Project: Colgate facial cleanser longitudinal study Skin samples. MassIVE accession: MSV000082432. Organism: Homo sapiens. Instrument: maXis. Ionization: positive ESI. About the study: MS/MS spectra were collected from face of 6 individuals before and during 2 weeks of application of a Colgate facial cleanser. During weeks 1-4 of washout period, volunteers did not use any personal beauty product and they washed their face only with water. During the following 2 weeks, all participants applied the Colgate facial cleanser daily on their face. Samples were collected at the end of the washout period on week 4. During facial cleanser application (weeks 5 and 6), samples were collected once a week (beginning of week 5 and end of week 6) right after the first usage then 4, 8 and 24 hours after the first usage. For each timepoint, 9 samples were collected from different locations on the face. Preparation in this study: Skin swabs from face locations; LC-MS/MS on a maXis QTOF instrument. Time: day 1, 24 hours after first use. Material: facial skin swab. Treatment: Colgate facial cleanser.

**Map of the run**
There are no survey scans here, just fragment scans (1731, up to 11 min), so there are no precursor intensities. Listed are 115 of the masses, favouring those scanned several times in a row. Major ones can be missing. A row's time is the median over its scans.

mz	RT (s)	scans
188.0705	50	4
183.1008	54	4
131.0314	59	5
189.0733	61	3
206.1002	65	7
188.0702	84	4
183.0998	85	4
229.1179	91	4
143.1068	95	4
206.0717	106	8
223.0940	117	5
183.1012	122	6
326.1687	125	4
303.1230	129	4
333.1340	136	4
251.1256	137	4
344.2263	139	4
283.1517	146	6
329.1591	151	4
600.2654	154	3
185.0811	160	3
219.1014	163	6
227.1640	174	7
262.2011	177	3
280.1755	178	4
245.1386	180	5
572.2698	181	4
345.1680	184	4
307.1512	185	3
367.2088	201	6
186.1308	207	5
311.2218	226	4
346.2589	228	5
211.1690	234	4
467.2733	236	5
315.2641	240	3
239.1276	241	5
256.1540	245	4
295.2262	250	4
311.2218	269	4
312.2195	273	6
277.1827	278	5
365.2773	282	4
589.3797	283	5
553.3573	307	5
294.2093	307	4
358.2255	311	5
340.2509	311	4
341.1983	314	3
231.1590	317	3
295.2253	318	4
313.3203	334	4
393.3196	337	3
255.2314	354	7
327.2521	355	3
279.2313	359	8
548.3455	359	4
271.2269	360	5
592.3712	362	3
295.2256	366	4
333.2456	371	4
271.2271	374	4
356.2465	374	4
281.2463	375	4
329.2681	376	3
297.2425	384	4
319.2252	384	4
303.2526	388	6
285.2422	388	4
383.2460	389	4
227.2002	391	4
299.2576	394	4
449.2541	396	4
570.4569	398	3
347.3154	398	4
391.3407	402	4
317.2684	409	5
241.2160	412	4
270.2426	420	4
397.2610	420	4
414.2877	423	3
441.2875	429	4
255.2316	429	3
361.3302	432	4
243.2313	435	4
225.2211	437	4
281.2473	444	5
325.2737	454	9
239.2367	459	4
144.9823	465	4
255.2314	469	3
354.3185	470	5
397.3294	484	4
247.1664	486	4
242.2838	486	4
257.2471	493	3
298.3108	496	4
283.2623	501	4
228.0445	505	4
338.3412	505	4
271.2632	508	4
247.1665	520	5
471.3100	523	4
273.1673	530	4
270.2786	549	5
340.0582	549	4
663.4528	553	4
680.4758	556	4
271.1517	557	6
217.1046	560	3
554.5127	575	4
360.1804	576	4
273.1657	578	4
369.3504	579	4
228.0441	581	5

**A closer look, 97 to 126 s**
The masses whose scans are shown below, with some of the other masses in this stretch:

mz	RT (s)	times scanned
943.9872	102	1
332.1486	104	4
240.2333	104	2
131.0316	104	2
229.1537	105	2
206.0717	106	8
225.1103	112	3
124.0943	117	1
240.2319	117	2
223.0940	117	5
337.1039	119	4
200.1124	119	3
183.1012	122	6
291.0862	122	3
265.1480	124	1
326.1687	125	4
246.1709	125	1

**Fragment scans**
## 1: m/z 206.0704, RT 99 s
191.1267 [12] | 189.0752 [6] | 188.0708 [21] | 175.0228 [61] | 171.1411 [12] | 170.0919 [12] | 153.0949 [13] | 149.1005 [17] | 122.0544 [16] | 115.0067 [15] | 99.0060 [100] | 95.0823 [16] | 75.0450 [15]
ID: Losses from the precursor: C3H9NO2 to 115.0067. Fragments with one fitting formula: 75.0450 C3H7O2+. No formula scored well. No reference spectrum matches.

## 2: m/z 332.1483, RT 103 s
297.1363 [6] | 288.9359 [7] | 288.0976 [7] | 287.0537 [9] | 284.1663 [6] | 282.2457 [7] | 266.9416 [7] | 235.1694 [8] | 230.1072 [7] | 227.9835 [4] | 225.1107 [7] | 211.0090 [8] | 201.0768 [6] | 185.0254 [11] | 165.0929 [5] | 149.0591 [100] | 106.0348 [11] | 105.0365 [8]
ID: Tentative composition C18H22NO5+. (p = 0.81).
Peak assignments:
  149.0591 C9H9O2+
  201.0768 C9H13O5+
  225.1107 C12H17O4+

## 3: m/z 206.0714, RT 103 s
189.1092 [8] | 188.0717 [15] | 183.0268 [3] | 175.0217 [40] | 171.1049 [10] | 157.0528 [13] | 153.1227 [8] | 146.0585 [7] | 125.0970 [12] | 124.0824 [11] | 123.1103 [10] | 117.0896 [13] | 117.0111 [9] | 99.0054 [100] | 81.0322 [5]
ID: Tentative composition C6H14NaO6+. What was isolated is the M+1 isotope of that ion. (p = 0.56)

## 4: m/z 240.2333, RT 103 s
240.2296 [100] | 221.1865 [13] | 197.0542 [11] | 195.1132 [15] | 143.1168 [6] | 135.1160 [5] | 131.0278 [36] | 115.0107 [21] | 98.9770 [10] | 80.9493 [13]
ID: Tentative composition C15H30NO+. A better scan would help confirm this.

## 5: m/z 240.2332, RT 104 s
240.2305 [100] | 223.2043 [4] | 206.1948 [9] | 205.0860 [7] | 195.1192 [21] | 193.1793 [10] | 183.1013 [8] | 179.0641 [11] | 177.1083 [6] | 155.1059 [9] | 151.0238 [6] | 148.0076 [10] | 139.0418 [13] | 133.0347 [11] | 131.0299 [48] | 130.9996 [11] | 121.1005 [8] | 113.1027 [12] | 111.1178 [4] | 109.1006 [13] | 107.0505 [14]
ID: Tentative composition C15H30NO+. A better scan would help confirm this.

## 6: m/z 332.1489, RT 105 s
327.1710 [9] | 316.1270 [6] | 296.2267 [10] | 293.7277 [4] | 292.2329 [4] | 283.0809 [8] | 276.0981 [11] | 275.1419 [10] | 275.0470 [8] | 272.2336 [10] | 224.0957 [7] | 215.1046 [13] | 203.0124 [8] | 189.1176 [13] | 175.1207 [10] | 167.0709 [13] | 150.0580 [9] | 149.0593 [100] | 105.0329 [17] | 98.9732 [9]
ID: The ion is C18H22NO5+. (p = 0.92).
Peak assignments:
  105.0329 C7H5O+
  149.0593 C9H9O2+
  167.0709 C9H11O3+
  215.1046 C14H15O2+

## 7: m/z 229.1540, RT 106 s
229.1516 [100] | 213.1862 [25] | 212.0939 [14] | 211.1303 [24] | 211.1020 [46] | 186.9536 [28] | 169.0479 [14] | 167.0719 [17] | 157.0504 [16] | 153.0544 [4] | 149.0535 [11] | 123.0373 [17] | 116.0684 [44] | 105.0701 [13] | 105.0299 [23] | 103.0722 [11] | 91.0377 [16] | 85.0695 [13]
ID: Fragments with one fitting formula: 91.0377 C3H7O3+. No formula scored well. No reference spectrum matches.

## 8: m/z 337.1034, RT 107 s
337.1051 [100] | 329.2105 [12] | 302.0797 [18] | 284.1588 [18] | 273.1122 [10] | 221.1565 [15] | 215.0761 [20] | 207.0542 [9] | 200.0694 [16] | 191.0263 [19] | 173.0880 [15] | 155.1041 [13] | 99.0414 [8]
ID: Tentative composition C18H18NaO5+. Another ion of the same compound would help confirm this.

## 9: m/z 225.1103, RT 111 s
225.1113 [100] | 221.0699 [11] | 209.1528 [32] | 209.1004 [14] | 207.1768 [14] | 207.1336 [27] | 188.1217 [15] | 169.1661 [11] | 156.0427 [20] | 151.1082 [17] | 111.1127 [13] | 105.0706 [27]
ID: Tentative composition C12H17O4+. A better scan would help confirm this.

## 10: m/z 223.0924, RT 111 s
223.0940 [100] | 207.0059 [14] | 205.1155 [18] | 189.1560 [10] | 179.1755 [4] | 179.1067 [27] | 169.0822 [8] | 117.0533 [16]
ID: Tentative composition C10H16NaO4+. A better scan would help confirm this.

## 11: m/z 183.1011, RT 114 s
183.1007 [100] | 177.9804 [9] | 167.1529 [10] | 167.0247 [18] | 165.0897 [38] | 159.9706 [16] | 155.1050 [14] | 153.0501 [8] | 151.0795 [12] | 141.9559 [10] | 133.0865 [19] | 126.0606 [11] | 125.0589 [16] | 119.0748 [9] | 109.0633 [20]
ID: Likely formula C10H14O3 ([M+H]+, ion C10H15O3+).

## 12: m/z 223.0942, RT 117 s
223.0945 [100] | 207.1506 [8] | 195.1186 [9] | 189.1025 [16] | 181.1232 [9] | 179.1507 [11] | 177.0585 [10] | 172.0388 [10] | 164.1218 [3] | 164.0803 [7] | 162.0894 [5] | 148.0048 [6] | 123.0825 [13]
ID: Tentative composition C10H16NaO4+. A better scan would help confirm this.

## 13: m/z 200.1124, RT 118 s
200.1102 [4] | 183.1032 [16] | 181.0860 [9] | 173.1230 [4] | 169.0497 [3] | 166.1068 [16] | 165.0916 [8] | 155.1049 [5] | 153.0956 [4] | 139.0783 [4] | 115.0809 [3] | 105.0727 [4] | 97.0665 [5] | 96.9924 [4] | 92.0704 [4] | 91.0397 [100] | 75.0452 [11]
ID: Likely formula C6H14O6 ([M+NH4]+, ion C6H18NO6+). A better scan would help confirm this. (p = 0.90).
Peak assignments:
  75.0452 C3H7O2+
  91.0397 C3H7O3+
  200.1102 C6H18NO6+ precursor
Possible structures for C6H14O6 [M+NH4]+ (probability):
  0.13 dimethoxymethylperoxy(dimethoxy)methane, COC(OC)OOC(OC)OC
  0.10 2-hydroperoxy-2-(2-hydroperoxypropan-2-ylperoxy)propane, CC(C)(OO)OOC(C)(C)OO
  0.77 other

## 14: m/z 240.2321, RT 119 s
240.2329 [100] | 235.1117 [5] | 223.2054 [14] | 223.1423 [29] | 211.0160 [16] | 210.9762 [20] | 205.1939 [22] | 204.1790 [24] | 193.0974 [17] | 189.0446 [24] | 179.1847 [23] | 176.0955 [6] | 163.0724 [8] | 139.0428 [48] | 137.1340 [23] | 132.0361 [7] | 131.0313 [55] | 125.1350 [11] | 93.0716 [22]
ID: Tentative composition C15H30NO+. A better scan would help confirm this. Some main peaks are unassigned, so the spectrum may be mixed.

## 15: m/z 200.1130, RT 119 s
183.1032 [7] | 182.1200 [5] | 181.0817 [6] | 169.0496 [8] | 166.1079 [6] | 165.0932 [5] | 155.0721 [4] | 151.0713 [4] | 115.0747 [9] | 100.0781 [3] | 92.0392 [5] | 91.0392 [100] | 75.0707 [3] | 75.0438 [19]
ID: Likely formula C6H14O6 ([M+NH4]+, ion C6H18NO6+). A better scan would help confirm this. (p = 0.90).
Peak assignments:
  75.0438 C3H7O2+
  91.0392 C3H7O3+
Possible structures for C6H14O6 [M+NH4]+ (probability):
  0.13 dimethoxymethylperoxy(dimethoxy)methane, COC(OC)OOC(OC)OC
  0.10 2-hydroperoxy-2-(2-hydroperoxypropan-2-ylperoxy)propane, CC(C)(OO)OOC(C)(C)OO
  0.77 other

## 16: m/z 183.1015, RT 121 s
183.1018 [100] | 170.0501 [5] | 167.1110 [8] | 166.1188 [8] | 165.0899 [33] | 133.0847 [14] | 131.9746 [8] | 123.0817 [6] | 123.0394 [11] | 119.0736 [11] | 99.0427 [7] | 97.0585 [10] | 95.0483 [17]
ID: Likely formula C10H14O3 ([M+H]+, ion C10H15O3+). (p = 0.83).
Peak assignments:
  95.0483 C6H7O+ (loss of C4H8O2)
  99.0427 C5H7O2+ (loss of C5H8O)
  133.0847 C6H13O3+ (loss of C4H2)
  165.0899 C10H13O2+ (loss of H2O)
  183.1018 C10H15O3+ precursor
Possible structures for C10H14O3 [M+H]+ (probability):
  0.09 Xylariolide E, CCC(O)Cc1ccc(=O)oc1C
  0.07 Xylariolide F, Cc1oc(=O)ccc1CCC(C)O
  0.05 3-hydroxy-1-(2H-pyran-5-yl)pentan-2-one, CCC(O)C(=O)CC1=COCC=C1
  0.79 other

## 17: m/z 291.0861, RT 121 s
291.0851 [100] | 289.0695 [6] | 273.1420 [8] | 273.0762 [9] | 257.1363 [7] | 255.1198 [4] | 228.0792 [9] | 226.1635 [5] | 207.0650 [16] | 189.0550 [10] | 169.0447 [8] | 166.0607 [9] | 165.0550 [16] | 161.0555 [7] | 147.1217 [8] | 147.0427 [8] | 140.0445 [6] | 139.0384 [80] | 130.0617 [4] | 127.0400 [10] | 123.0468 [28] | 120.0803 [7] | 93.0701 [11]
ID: Likely epicatechin, Oc1cc(O)c2c(c1)OC(c1ccc(O)c(O)c1)C(O)C2 (C15H14O6, [M+H]+). (p = 0.79). Class: Flavonoids.
Peak assignments:
  93.0701 C7H9+
  127.0400 C6H7O3+
  139.0384 C7H7O3+
  147.0427 C9H7O2+
  165.0550 C9H9O3+
  189.0550 C11H9O3+
  207.0650 C11H11O4+ (loss of C4H4O2)
  273.0762 C15H13O5+ (loss of H2O)
  291.0851 C15H15O6+ precursor
Possible structures for C15H14O6 [M+H]+ (probability):
  0.79 epicatechin, Oc1cc(O)c2c(c1)OC(c1ccc(O)c(O)c1)C(O)C2
  0.21 other

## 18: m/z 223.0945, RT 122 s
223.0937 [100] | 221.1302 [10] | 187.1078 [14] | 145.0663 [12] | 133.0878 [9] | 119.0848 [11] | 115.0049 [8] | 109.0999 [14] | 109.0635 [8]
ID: The ion is C10H16NaO4+. A better scan would help confirm this.

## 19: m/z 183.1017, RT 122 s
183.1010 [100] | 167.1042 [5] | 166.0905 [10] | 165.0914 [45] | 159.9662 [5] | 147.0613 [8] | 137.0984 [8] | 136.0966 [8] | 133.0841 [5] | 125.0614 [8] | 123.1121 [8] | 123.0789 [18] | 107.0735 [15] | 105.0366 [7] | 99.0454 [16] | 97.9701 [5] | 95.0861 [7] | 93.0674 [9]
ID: Likely formula C10H14O3 ([M+H]+, ion C10H15O3+).

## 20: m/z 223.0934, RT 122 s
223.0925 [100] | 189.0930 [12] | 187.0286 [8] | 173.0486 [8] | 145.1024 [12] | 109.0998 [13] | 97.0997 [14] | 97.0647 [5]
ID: Tentative composition C10H16NaO4+. A better scan would help confirm this.

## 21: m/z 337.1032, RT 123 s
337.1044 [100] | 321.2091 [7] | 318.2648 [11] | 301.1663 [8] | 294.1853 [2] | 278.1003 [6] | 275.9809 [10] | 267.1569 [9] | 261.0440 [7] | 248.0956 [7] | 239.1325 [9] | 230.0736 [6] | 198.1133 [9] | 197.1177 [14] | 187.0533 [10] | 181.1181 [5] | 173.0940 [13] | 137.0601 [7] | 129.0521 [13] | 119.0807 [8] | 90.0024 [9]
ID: The ion is C18H18NaO5+. Another ion of the same compound would help confirm this.

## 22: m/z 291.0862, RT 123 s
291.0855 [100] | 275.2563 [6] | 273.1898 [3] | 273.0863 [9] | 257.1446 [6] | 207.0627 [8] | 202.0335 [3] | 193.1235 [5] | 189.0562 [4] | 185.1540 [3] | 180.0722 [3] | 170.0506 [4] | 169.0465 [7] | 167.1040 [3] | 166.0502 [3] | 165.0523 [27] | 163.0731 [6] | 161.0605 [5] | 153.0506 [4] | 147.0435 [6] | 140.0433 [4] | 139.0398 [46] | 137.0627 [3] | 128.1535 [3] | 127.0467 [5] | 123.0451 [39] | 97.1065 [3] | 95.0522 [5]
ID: Likely formula C15H14O6 ([M+H]+, ion C15H15O6+). A better scan would help confirm this. (p = 0.71).
Peak assignments:
  123.0451 C7H7O2+
  139.0398 C7H7O3+
  147.0435 C9H7O2+
  161.0605 C10H9O2+
  291.0855 C15H15O6+ precursor
Possible structures for C15H14O6 [M+H]+ (probability):
  0.23 epicatechin, Oc1cc(O)c2c(c1)OC(c1ccc(O)c(O)c1)C(O)C2
  0.04 3`,4,4`,5,7-Pentahydroxyflavan, Oc1cc(O)c2c(c1)OC(c1ccc(O)c(O)c1)CC2O
  0.03 Oc1cc(C2Oc3cccc(O)c3CC2O)cc(O)c1O
  0.70 other

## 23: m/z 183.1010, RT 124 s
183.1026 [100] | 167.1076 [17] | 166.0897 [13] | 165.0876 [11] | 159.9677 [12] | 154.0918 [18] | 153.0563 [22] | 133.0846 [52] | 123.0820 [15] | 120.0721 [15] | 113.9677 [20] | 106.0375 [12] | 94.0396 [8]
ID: The ion is C10H15O3+. A better scan would help confirm this.

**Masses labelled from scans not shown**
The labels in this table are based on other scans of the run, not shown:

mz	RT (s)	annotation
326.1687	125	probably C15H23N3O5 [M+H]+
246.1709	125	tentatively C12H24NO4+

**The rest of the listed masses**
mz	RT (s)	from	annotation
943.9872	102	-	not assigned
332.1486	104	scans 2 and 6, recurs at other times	tentatively C18H22NO5+ (perhaps background, or a peak's tail)
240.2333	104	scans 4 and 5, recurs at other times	tentatively C15H30NO+ (perhaps background, or a peak's tail)
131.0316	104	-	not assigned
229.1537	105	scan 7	not assigned
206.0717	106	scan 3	perhaps an isotope peak of C6H14NaO6+
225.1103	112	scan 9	tentatively C12H17O4+
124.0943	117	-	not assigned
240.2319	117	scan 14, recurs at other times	tentatively C15H30NO+ (the spectrum may be mixed) (perhaps background, or a peak's tail)
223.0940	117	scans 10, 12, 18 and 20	tentatively C10H16NaO4+
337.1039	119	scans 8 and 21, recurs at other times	tentatively C18H18NaO5+ (perhaps background, or a peak's tail)
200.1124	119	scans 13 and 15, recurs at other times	probably C6H14O6 [M+NH4]+ (perhaps background, or a peak's tail)
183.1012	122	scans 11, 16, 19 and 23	probably C10H14O3 [M+H]+
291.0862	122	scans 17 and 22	likely epicatechin, C15H14O6 [M+H]+
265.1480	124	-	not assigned